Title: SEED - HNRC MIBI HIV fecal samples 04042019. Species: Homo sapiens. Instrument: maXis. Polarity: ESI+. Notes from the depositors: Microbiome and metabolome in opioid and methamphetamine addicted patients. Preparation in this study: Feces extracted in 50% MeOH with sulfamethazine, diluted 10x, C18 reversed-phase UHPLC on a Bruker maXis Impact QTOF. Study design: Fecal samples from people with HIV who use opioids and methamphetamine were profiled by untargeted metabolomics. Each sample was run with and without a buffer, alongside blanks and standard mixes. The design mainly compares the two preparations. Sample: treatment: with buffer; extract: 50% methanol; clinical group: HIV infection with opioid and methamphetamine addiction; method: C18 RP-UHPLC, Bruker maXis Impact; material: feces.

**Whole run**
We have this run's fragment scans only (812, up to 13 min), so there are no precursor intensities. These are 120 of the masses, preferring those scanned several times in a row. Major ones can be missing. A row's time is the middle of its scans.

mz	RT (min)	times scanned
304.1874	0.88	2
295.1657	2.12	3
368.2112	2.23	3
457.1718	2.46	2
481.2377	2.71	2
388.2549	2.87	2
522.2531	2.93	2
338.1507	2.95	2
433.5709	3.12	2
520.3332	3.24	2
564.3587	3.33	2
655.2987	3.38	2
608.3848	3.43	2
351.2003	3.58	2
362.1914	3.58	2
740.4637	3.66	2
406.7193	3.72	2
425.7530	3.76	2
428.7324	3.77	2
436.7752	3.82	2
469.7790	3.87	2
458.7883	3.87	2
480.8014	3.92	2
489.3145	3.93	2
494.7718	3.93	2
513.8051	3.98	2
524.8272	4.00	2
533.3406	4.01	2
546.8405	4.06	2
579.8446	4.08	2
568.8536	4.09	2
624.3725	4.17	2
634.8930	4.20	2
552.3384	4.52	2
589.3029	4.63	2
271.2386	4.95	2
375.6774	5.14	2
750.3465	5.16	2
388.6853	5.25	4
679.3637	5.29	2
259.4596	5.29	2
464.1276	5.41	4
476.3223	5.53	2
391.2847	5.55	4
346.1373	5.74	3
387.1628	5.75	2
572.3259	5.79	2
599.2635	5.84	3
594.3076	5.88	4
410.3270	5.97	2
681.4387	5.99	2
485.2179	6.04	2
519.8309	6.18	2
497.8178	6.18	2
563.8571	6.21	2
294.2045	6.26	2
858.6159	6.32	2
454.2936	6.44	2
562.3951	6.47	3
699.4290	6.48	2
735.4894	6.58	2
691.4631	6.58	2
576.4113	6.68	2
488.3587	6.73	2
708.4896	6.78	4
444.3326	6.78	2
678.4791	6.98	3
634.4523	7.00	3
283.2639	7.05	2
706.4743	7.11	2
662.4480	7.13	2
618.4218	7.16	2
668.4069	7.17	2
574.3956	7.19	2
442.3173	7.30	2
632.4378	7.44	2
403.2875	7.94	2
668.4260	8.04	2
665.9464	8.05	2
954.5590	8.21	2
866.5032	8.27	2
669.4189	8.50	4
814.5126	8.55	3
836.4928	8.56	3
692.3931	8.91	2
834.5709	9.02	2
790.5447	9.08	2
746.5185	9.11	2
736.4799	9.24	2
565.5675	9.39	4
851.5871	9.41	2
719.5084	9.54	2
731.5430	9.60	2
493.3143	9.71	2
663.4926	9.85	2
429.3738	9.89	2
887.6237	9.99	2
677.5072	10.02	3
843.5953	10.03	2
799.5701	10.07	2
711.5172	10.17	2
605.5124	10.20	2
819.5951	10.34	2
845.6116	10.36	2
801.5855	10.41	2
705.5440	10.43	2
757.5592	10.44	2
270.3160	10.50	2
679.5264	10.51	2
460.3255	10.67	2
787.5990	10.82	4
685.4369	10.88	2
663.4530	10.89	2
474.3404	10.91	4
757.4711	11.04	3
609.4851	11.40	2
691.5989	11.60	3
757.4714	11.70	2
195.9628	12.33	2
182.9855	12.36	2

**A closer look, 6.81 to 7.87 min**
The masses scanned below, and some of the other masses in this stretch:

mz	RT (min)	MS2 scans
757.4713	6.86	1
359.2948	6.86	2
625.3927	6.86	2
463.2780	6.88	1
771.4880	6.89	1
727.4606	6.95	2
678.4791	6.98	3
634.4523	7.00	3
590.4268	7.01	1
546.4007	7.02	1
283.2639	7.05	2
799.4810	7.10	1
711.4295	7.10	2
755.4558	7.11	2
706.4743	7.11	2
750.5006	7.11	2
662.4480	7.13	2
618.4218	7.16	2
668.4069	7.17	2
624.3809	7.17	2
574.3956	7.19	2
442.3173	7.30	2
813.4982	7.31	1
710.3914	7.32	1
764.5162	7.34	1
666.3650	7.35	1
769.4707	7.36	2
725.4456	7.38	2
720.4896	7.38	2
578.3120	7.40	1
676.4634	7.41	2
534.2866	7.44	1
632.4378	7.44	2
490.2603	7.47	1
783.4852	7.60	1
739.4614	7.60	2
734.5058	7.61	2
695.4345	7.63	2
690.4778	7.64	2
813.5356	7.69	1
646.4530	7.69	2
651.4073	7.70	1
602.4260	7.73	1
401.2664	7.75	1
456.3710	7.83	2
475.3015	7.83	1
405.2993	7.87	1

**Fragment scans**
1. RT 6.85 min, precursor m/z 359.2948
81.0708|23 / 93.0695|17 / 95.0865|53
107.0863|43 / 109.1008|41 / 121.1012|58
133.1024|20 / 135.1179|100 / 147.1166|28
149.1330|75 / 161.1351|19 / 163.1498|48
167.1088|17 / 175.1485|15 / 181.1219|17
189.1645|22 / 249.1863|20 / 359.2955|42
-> [M+H-H2O]+ of C24H40O3; best candidate, uncertain: Lithocholic acid, CC(CCC(=O)O)C1CCC2C3CCC4CC(O)CCC4(C)C3CCC12C. Estimated probability 0.59. Class: Steroids and steroid derivatives.
Fragment ions:
  359.2955: C24H39O2+ (precursor)
  249.1863: C16H25O2+
  189.1645: C14H21+
  181.1219: C11H17O2+
  175.1485: C13H19+
  149.1330: C11H17+
  147.1166: C11H15+
  135.1179: C10H15+
  133.1024: C10H13+
  121.1012: C9H13+
  109.1008: C8H13+
  107.0863: C8H11+
  95.0865: C7H11+
  93.0695: C7H9+
  81.0708: C6H9+
Possible structures for C24H40O3 [M+H-H2O]+ (probability):
  0.59 Lithocholic acid, CC(CCC(=O)O)C1CCC2C3CCC4CC(O)CCC4(C)C3CCC12C
  0.04 CC(CCC(=O)O)C1CCC2C3CCC4CCCC(O)C4(C)C3CCC12C
  0.03 7alpha-Hydroxy-5beta-cholan-24-oic Acid, CC(CCC(=O)O)C1CCC2C3C(O)CC4CCCCC4(C)C3CCC12C
  0.34 other

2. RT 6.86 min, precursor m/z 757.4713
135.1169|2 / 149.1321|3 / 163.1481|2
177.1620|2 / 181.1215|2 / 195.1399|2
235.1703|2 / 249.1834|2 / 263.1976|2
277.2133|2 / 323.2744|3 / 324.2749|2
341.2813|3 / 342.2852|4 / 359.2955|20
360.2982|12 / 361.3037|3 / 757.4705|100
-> Ion C38H70NaO13+, likely [M+Na]+ of C38H70O13; structure open. This ion alone may not settle the call. Estimated probability 0.84.
Fragment ions:
  757.4705: C38H70NaO13+ (precursor)
  359.2955: C24H39O2+
  341.2813: C22H38NaO+
  323.2744: C24H35+
  277.2133: C16H30NaO2+
  263.1976: C15H28NaO2+
  249.1834: C14H26NaO2+
  235.1703: C15H23O2+
  181.1215: C9H18NaO2+
  163.1481: C12H19+
  149.1321: C11H17+
  135.1169: C10H15+

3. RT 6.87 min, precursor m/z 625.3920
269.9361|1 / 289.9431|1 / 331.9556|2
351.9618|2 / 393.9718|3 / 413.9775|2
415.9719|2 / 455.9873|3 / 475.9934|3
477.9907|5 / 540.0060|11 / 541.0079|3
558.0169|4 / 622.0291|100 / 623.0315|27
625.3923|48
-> The ion is C32H58NaO10+. This ion alone may not settle the call. Some main peaks are unassigned, so the spectrum may be mixed.

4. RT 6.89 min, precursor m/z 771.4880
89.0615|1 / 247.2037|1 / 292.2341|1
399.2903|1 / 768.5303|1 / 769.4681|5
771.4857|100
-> Ion formula probably C39H72NaO13+. This ion alone may not settle the call.

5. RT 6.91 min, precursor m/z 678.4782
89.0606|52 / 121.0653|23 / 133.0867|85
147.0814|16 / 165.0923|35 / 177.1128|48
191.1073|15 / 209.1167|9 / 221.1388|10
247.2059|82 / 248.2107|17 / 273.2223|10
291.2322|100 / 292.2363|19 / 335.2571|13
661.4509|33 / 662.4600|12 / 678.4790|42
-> [M+NH4]+ of C35H64O11; a weak lead is CCCCCCCCCc1ccc(OCCOCCOCCOCCOCCOCCOCCOCCOCCOCCO)cc1 or something close to it. Estimated probability 0.51.
Fragment ions:
  678.4790: C35H68NO11+ (precursor)
  661.4509: C35H65O11+ loss of NH3
  291.2322: C19H31O2+
  273.2223: C19H29O+
  247.2059: C17H27O+
  221.1388: C10H21O5+
  191.1073: C12H15O2+
  177.1128: C8H17O4+
  165.0923: C10H13O2+
  147.0814: C10H11O+
  133.0867: C6H13O3+
  121.0653: C8H9O+
  89.0606: C4H9O2+
Possible structures for C35H64O11 [M+NH4]+ (probability):
  0.27 CCCCCCCCCc1ccc(OCCOCCOCCOCCOCCOCCOCCOCCOCCOCCO)cc1
  0.16 CCCCCCC(C)(C)c1ccc(OCCOCCOCCOCCOCCOCCOCCOCCOCCOCCO)cc1
  0.04 CC(C)CC(C)CC(C)c1ccc(OCCOCCOCCOCCOCCOCCOCCOCCOCCOCCO)cc1
  0.53 other

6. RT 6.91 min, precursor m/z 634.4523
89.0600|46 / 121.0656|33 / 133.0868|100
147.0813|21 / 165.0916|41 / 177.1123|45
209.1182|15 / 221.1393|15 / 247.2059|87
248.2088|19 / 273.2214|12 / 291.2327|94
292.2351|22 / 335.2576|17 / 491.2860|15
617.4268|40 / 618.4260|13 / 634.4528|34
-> Formula C33H60O10, ion [M+NH4]+. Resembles Nonoxynol-9 (CCCCCCCCCc1ccc(OCCOCCOCCOCCOCCOCCOCCOCCOCCO)cc1) but not peak for peak; possibly an isomer. Compound class: Benzenoids > Phenol ethers.
Fragment ions:
  634.4528: C33H64NO10+ (precursor)
  617.4268: C33H61O10+ loss of NH3
  491.2860: C24H43O10+
  335.2576: C21H35O3+
  291.2327: C19H31O2+
  273.2214: C19H29O+
  247.2059: C17H27O+
  221.1393: C10H21O5+
  209.1182: C12H17O3+
  177.1123: C8H17O4+
  165.0916: C10H13O2+
  147.0813: C10H11O+
  133.0868: C6H13O3+
  121.0656: C8H9O+
  89.0600: C4H9O2+

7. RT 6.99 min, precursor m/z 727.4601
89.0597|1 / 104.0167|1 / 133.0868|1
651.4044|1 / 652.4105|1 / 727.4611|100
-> Ion formula probably C37H68NaO12+. This ion alone may not settle the call.

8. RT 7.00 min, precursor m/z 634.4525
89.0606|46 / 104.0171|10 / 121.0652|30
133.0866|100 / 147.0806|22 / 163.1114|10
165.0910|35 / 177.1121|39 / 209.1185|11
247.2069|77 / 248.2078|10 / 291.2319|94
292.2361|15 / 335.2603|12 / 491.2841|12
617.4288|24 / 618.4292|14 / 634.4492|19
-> Formula C33H60O10, ion [M+NH4]+. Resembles Nonoxynol-9 (CCCCCCCCCc1ccc(OCCOCCOCCOCCOCCOCCOCCOCCOCCO)cc1) but not peak for peak; possibly an isomer. (Benzenoids > Phenol ethers).
Fragment ions:
  634.4492: C33H64NO10+ (precursor)
  617.4288: C33H61O10+ loss of NH3
  491.2841: C24H43O10+
  335.2603: C21H35O3+
  291.2319: C19H31O2+
  247.2069: C17H27O+
  209.1185: C12H17O3+
  177.1121: C8H17O4+
  165.0910: C10H13O2+
  163.1114: C11H15O+
  147.0806: C10H11O+
  133.0866: C6H13O3+
  121.0652: C8H9O+
  89.0606: C4H9O2+

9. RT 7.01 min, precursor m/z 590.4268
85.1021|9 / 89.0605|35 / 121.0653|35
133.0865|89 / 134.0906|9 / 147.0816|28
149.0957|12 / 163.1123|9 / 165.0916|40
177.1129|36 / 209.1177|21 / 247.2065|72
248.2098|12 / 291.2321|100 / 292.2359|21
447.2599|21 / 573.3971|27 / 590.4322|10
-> [M+NH4]+ of C31H56O9; a weak lead is CCCCCCCCCc1ccc(OCCOCCOCCOCCOCCOCCOCCOCCO)cc1 or something close to it. Estimated probability 0.52.
Fragment ions:
  590.4322: C31H60NO9+ (precursor)
  447.2599: C22H39O9+
  291.2321: C19H31O2+
  247.2065: C17H27O+
  209.1177: C12H17O3+
  165.0916: C10H13O2+
  163.1123: C11H15O+
  149.0957: C10H13O+
  147.0816: C10H11O+
  121.0653: C8H9O+
  85.1021: C6H13+
Possible structures for C31H56O9 [M+NH4]+ (probability):
  0.19 CCCCCCC(C)(C)c1ccc(OCCOCCOCCOCCOCCOCCOCCOCCO)cc1
  0.19 CCCCCCCCCc1ccc(OCCOCCOCCOCCOCCOCCOCCOCCO)cc1
  0.62 other

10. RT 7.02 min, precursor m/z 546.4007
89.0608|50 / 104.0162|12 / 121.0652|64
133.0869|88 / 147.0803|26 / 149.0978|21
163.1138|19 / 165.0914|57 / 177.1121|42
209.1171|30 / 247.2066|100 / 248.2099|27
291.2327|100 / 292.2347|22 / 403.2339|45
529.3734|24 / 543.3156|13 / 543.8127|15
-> [M+NH4]+ of C29H52O8; a weak lead is CCCCCCCCCc1ccc(OCCOCCOCCOCCOCCOCCOCCO)cc1 or something close to it. Estimated probability 0.52. Class: Benzene and substituted derivatives.
Fragment ions:
  529.3734: C29H53O8+ loss of NH3
  403.2339: C20H35O8+
  291.2327: C19H31O2+
  247.2066: C17H27O+
  209.1171: C12H17O3+
  165.0914: C10H13O2+
  147.0803: C10H11O+
  121.0652: C8H9O+
Possible structures for C29H52O8 [M+NH4]+ (probability):
  0.22 CCCCCCCCCc1ccc(OCCOCCOCCOCCOCCOCCOCCO)cc1
  0.18 CCCCCCC(C)(C)c1ccc(OCCOCCOCCOCCOCCOCCOCCO)cc1
  0.60 other

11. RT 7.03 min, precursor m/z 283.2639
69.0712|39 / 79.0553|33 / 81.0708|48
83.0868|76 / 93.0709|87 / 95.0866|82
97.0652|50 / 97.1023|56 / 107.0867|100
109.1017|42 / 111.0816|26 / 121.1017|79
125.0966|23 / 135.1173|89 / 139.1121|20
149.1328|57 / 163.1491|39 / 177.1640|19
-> Ion C18H35O2+, likely [M+H]+ of C18H34O2; structure open. Estimated probability 0.86.
Fragment ions:
  149.1328: C11H17+
  139.1121: C9H15O+
  135.1173: C10H15+
  125.0966: C8H13O+
  121.1017: C9H13+
  111.0816: C7H11O+
  109.1017: C8H13+
  107.0867: C8H11+
  97.1023: C7H13+
  97.0652: C6H9O+
  95.0866: C7H11+
  93.0709: C7H9+
  81.0708: C6H9+
  79.0553: C6H7+

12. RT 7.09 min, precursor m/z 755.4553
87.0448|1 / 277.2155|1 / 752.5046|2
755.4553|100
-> The ion is C38H68NaO13+. This ion alone may not settle the call.

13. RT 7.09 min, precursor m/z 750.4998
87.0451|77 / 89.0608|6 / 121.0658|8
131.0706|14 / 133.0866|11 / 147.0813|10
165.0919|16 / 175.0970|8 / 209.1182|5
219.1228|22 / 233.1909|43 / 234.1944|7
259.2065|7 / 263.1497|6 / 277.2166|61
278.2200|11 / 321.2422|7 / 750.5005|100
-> [M+NH4]+ of C38H68O13; a weak lead is CCCCCCCCc1ccc(OCCOCCOCCOCCOCCOCCOCCOCCOCCOCCOCCOC(C)=O)cc1 or something close to it. Estimated probability 0.51.
Fragment ions:
  750.5005: C38H72NO13+ (precursor)
  321.2422: C20H33O3+
  277.2166: C18H29O2+
  263.1497: C12H23O6+
  259.2065: C18H27O+
  233.1909: C16H25O+
  219.1228: C10H19O5+
  209.1182: C12H17O3+
  175.0970: C8H15O4+
  165.0919: C10H13O2+
  147.0813: C10H11O+
  133.0866: C6H13O3+
  131.0706: C6H11O3+
  121.0658: C8H9O+
  89.0608: C4H9O2+
  87.0451: C4H7O2+

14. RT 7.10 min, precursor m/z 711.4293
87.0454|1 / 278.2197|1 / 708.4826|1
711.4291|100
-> Ion formula probably C36H64NaO12+. This ion alone may not settle the call.

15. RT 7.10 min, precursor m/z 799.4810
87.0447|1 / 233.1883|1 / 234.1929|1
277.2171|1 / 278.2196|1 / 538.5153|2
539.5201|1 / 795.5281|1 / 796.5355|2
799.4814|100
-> Ion C40H72NaO14+, likely [M+Na]+ of C40H72O14; structure open. This ion alone may not settle the call. Estimated probability 0.85.
Fragment ions:
  799.4814: C40H72NaO14+ (precursor)
  277.2171: C18H29O2+
  233.1883: C14H26NaO+
  87.0447: C4H7O2+

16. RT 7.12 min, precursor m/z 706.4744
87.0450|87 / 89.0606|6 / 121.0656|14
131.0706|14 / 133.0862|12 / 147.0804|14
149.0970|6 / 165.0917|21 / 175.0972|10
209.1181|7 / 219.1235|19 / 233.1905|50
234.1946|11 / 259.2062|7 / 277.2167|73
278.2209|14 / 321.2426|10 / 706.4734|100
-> Ion C36H68NO12+, likely [M+NH4]+ of C36H64O12; structure open. Estimated probability 0.98.
Fragment ions:
  706.4734: C36H68NO12+ (precursor)
  321.2426: C20H33O3+
  277.2167: C18H29O2+
  259.2062: C18H27O+
  233.1905: C16H25O+
  219.1235: C10H19O5+
  209.1181: C12H17O3+
  175.0972: C8H15O4+
  165.0917: C10H13O2+
  149.0970: C10H13O+
  147.0804: C10H11O+
  133.0862: C6H13O3+
  131.0706: C6H11O3+
  121.0656: C8H9O+
  89.0606: C4H9O2+
  87.0450: C4H7O2+
Possible structures for C36H64O12 [M+NH4]+ (probability):
  0.20 CCCCCCCCc1ccc(OCCOCCOCCOCCOCCOCCOCCOCCOCCOCCOC(C)=O)cc1
  0.13 CC(=O)OCCOCCOCCOCCOCCOCCOCCOCCOCCOCCOc1ccc(C(C)(C)CC(C)(C)C)cc1 (in silico)
  0.67 other

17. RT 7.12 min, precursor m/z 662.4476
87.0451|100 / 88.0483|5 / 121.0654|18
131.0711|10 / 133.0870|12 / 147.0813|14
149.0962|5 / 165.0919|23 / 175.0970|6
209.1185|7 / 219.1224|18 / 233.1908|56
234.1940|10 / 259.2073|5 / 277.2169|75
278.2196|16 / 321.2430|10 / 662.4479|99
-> [M+NH4]+ of C34H60O11; a weak lead is CCCCCCCCc1ccc(OCCOCCOCCOCCOCCOCCOCCOCCOCCOC(C)=O)cc1 or something close to it. Estimated probability 0.52.
Fragment ions:
  662.4479: C34H64NO11+ (precursor)
  321.2430: C20H33O3+
  277.2169: C18H29O2+
  259.2073: C18H27O+
  233.1908: C16H25O+
  219.1224: C10H19O5+
  209.1185: C12H17O3+
  175.0970: C8H15O4+
  165.0919: C10H13O2+
  149.0962: C10H13O+
  147.0813: C10H11O+
  133.0870: C6H13O3+
  131.0711: C6H11O3+
  121.0654: C8H9O+
  87.0451: C4H7O2+
Possible structures for C34H60O11 [M+NH4]+ (probability):
  0.22 CCCCCCCCc1ccc(OCCOCCOCCOCCOCCOCCOCCOCCOCCOC(C)=O)cc1
  0.06 CC(=O)OCCOCCOCCOCCOCCOCCOCCOCCOCCOc1ccc(C(C)(C)CC(C)(C)C)cc1 (in silico)
  0.72 other

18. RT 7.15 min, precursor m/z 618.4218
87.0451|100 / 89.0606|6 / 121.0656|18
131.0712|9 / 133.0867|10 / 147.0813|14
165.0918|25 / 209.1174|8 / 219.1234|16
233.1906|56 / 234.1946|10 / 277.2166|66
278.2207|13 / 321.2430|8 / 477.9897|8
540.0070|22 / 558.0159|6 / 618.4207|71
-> [M+NH4]+ of C32H56O10; a weak lead is CCCCCCCCc1ccc(OCCOCCOCCOCCOCCOCCOCCOCCOC(C)=O)cc1 or something close to it. Estimated probability 0.51.
Fragment ions:
  618.4207: C32H60NO10+ (precursor)
  321.2430: C20H33O3+
  277.2166: C18H29O2+
  233.1906: C16H25O+
  219.1234: C10H19O5+
  209.1174: C12H17O3+
  165.0918: C10H13O2+
  147.0813: C10H11O+
  133.0867: C6H13O3+
  131.0712: C6H11O3+
  121.0656: C8H9O+
  89.0606: C4H9O2+
  87.0451: C4H7O2+
Possible structures for C32H56O10 [M+NH4]+ (probability):
  0.28 CCCCCCCCc1ccc(OCCOCCOCCOCCOCCOCCOCCOCCOC(C)=O)cc1
  0.11 CC(=O)OCCOCCOCCOCCOCCOCCOCCOCCOc1ccc(C(C)(C)CC(C)(C)C)cc1 (in silico)
  0.61 other

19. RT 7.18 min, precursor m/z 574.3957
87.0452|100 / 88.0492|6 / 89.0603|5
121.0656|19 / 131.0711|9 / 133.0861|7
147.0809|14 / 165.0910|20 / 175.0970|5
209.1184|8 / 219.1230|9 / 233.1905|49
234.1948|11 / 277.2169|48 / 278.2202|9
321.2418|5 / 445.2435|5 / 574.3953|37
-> Ion C30H56NO9+, likely [M+NH4]+ of C30H52O9; structure open. Estimated probability 0.99.
Fragment ions:
  574.3953: C30H56NO9+ (precursor)
  445.2435: C22H37O9+
  321.2418: C20H33O3+
  277.2169: C18H29O2+
  233.1905: C16H25O+
  219.1230: C10H19O5+
  209.1184: C12H17O3+
  175.0970: C8H15O4+
  165.0910: C10H13O2+
  147.0809: C10H11O+
  133.0861: C6H13O3+
  131.0711: C6H11O3+
  121.0656: C8H9O+
  89.0603: C4H9O2+
  87.0452: C4H7O2+
Possible structures for C30H52O9 [M+NH4]+ (probability):
  0.18 CC(=O)OCCOCCOCCOCCOCCOCCOCCOc1ccc(C(C)(C)CC(C)(C)C)cc1 (in silico)
  0.17 CCCCCCCCc1ccc(OCCOCCOCCOCCOCCOCCOCCOC(C)=O)cc1
  0.04 CCCCCCCCc1ccc(OCCOCCOCCOCCOCCOCCOCCOCC=O)cc1
  0.61 other

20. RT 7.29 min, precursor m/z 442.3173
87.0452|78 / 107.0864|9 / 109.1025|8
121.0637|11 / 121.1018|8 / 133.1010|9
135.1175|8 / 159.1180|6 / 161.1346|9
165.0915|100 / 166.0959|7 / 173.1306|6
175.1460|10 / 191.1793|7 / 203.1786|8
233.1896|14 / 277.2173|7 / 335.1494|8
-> Ion C24H44NO6+, likely [M+NH4]+ of C24H40O6; structure open. This ion alone may not settle the call. Estimated probability 0.73.
Fragment ions:
  277.2173: C18H29O2+
  233.1896: C16H25O+
  191.1793: C14H23+
  165.0915: C10H13O2+
  159.1180: C12H15+
  135.1175: C10H15+
  133.1010: C10H13+
  121.1018: C9H13+
  109.1025: C8H13+
  107.0864: C8H11+
  87.0452: C4H7O2+

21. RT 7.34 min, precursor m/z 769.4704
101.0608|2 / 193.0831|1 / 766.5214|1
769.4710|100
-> The ion is C39H70NaO13+. This ion alone may not settle the call.

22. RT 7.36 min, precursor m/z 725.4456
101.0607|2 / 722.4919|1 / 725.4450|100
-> Ion formula probably C43H67O5P2+. A better scan would help confirm this. Estimated probability 0.82.
Fragment ions:
  725.4450: C43H67O5P2+ (precursor)
  101.0607: C5H9O2+

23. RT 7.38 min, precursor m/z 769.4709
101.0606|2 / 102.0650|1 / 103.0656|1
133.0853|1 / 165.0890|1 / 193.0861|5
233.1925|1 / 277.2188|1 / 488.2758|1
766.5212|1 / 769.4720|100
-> Ion C39H70NaO13+, likely [M+Na]+ of C39H70O13; structure open. This ion alone may not settle the call. Estimated probability 0.92.
Fragment ions:
  769.4720: C39H70NaO13+ (precursor)
  193.0861: C11H13O3+
  165.0890: C8H14NaO2+
  101.0606: C5H9O2+

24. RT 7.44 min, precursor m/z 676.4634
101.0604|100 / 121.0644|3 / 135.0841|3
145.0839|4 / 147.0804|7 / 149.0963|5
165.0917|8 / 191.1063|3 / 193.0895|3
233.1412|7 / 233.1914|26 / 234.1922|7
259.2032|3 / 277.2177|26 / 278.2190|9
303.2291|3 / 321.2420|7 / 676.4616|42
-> Ion C35H66NO11+, likely [M+NH4]+ of C35H62O11; structure open. Estimated probability 0.98. Class: Benzene and substituted derivatives.
Fragment ions:
  676.4616: C35H66NO11+ (precursor)
  321.2420: C20H33O3+
  277.2177: C18H29O2+
  233.1914: C16H25O+
  165.0917: C10H13O2+
  149.0963: C10H13O+
  147.0804: C10H11O+
  101.0604: C5H9O2+
Possible structures for C35H62O11 [M+NH4]+ (probability):
  0.11 CCC(=O)OCCOCCOCCOCCOCCOCCOCCOCCOCCOc1ccc(C(C)(C)CC(C)(C)C)cc1 (in silico)
  0.89 other

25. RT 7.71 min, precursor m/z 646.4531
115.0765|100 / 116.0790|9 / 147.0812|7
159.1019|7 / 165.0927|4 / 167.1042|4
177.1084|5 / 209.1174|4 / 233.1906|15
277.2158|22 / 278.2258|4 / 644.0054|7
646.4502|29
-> [M+NH4]+ of C34H60O10; best candidate, uncertain: CCCCCCCCc1ccc(OCCOCCOCCOCCOCCOCCOCCOCCOC(=O)CCC)cc1. Estimated probability 0.69. Class: Benzene and substituted derivatives.
Fragment ions:
  646.4502: C34H64NO10+ (precursor)
  277.2158: C18H29O2+
  233.1906: C16H25O+
  159.1019: C8H15O3+
  147.0812: C10H11O+
  115.0765: C6H11O2+
Possible structures (probability):
  0.69 CCCCCCCCc1ccc(OCCOCCOCCOCCOCCOCCOCCOCCOC(=O)CCC)cc1 as [M+NH4]+
  0.05 CCCCCCCCc1ccc(OCCOCCOCCOCCOCCOCCOCCOCCOCCOCCN)cc1 as [M+H]+
  0.05 C=COCCOCCOCCOCCOCCOCCOCCOCCOCCOc1ccc(CCCCCCCC)cc1 as [M+NH4]+
  0.21 other

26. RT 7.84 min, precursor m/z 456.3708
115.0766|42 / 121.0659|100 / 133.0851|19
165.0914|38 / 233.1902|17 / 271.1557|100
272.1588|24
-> Ion C26H50NO5+, likely [M+NH4]+ of C26H46O5; structure open. A better scan would help confirm this. Estimated probability 0.74.
Fragment ions:
  271.1557: C14H23O5+
  233.1902: C16H25O+
  165.0914: C10H13O2+
  121.0659: C8H9O+
  115.0766: C6H11O2+
Possible structures for C26H46O5 [M+NH4]+ (probability):
  0.37 2-[2-[2-(2-dodecoxyethoxy)ethoxy]ethoxy]ethoxybenzene, CCCCCCCCCCCCOCCOCCOCCOCCOc1ccccc1
  0.63 other

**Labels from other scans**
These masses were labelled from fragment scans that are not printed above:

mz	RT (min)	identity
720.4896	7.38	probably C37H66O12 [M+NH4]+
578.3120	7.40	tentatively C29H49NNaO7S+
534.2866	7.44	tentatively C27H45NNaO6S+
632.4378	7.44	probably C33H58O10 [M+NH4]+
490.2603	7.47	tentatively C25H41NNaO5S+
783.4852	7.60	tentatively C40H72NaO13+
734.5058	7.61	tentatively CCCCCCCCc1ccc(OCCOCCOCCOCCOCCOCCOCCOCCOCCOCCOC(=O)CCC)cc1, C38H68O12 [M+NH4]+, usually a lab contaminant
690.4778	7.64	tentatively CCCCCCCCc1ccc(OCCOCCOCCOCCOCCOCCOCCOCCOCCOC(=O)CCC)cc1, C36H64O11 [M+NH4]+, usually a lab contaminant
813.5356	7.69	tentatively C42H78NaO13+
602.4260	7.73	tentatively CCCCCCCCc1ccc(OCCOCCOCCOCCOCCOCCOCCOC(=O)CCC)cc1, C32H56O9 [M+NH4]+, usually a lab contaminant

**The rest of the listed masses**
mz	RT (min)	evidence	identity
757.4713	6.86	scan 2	probably C38H70O13 [M+Na]+
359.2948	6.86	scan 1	tentatively Lithocholic acid, C24H40O3 [M+H-H2O]+
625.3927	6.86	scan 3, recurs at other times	probably C32H58NaO10+ (the spectrum may be mixed) (perhaps background, or a peak's tail)
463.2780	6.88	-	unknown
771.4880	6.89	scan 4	tentatively C39H72NaO13+
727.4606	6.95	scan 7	tentatively C37H68NaO12+
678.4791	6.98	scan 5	tentatively CCCCCCCCCc1ccc(OCCOCCOCCOCCOCCOCCOCCOCCOCCOCCO)cc1 or an isomer, C35H64O11 [M+NH4]+, usually a lab contaminant
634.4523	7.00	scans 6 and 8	tentatively Nonoxynol-9 or an isomer, C33H60O10 [M+NH4]+, usually a lab contaminant
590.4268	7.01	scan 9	tentatively CCCCCCCCCc1ccc(OCCOCCOCCOCCOCCOCCOCCOCCO)cc1 or an isomer, C31H56O9 [M+NH4]+, usually a lab contaminant
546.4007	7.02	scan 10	tentatively CCCCCCCCCc1ccc(OCCOCCOCCOCCOCCOCCOCCO)cc1 or an isomer, C29H52O8 [M+NH4]+, usually a lab contaminant
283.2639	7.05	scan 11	probably C18H34O2 [M+H]+
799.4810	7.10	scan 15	probably C40H72O14 [M+Na]+
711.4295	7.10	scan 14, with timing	probably [M+Na]+ of the molecule that gives 706.4743 (C36H64O12), in a PEG-type series, so probably a contaminant
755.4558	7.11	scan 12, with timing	probably [M+Na]+ of the molecule that gives 750.5006 (C38H68O13), usually a lab contaminant
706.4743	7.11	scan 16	probably C36H64O12 [M+NH4]+, in a PEG-type series, so probably a contaminant
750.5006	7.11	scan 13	tentatively CCCCCCCCc1ccc(OCCOCCOCCOCCOCCOCCOCCOCCOCCOCCOCCOC(C)=O)cc1 or an isomer, C38H68O13 [M+NH4]+, usually a lab contaminant
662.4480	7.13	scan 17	tentatively CCCCCCCCc1ccc(OCCOCCOCCOCCOCCOCCOCCOCCOCCOC(C)=O)cc1 or an isomer, C34H60O11 [M+NH4]+, usually a lab contaminant
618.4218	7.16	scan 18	tentatively CCCCCCCCc1ccc(OCCOCCOCCOCCOCCOCCOCCOCCOC(C)=O)cc1 or an isomer, C32H56O10 [M+NH4]+, usually a lab contaminant
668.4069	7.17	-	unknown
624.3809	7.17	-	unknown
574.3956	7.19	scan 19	probably C30H52O9 [M+NH4]+, in a PEG-type series, so probably a contaminant
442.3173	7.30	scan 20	probably C24H40O6 [M+NH4]+
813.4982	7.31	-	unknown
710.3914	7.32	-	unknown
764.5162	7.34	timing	probably [M+NH4]+ of the molecule that gives 769.4707 (C39H70O13)
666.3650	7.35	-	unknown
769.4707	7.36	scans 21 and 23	probably C39H70O13 [M+Na]+
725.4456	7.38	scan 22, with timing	tentatively C43H67O5P2+, though it may just be [M+Na]+ of the molecule that gives 720.4896 (C37H66O12)
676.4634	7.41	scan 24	probably C35H62O11 [M+NH4]+
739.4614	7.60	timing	probably [M+Na]+ of the molecule that gives 734.5058 (C38H68O12), usually a lab contaminant
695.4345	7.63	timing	probably [M+Na]+ of the molecule that gives 690.4778 (C36H64O11), usually a lab contaminant
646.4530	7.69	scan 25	tentatively CCCCCCCCc1ccc(OCCOCCOCCOCCOCCOCCOCCOCCOC(=O)CCC)cc1, C34H60O10 [M+NH4]+, usually a lab contaminant
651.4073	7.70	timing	probably [M+Na]+ of the molecule that gives 646.4530 (C34H60O10), usually a lab contaminant
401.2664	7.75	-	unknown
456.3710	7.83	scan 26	probably C26H46O5 [M+NH4]+
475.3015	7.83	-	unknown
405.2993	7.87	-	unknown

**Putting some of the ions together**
- At 7.11 min, 2 masses probably come from one molecule, C36H64O12, in a PEG-type series, so probably a contaminant: 706.4743 [M+NH4]+ and 711.4295 [M+Na]+.
- At 7.11 min, 2 masses probably come from one molecule, tentatively CCCCCCCCc1ccc(OCCOCCOCCOCCOCCOCCOCCOCCOCCOCCOCCOC(C)=O)cc1 or an isomer (C38H68O13), usually a lab contaminant: 750.5006 [M+NH4]+ and 755.4558 [M+Na]+.
- At 7.36 min, 2 masses probably come from one molecule, C39H70O13: 769.4707 [M+Na]+ and 764.5162 [M+NH4]+.
- At 7.61 min, 2 masses probably come from one molecule, tentatively CCCCCCCCc1ccc(OCCOCCOCCOCCOCCOCCOCCOCCOCCOCCOC(=O)CCC)cc1 (C38H68O12), usually a lab contaminant: 734.5058 [M+NH4]+ and 739.4614 [M+Na]+.
- At 7.64 min, 2 masses probably come from one molecule, tentatively CCCCCCCCc1ccc(OCCOCCOCCOCCOCCOCCOCCOCCOCCOC(=O)CCC)cc1 (C36H64O11), usually a lab contaminant: 690.4778 [M+NH4]+ and 695.4345 [M+Na]+.
- At 7.69 min, 2 masses probably come from one molecule, tentatively CCCCCCCCc1ccc(OCCOCCOCCOCCOCCOCCOCCOCCOC(=O)CCC)cc1 (C34H60O10), usually a lab contaminant: 646.4530 [M+NH4]+ and 651.4073 [M+Na]+.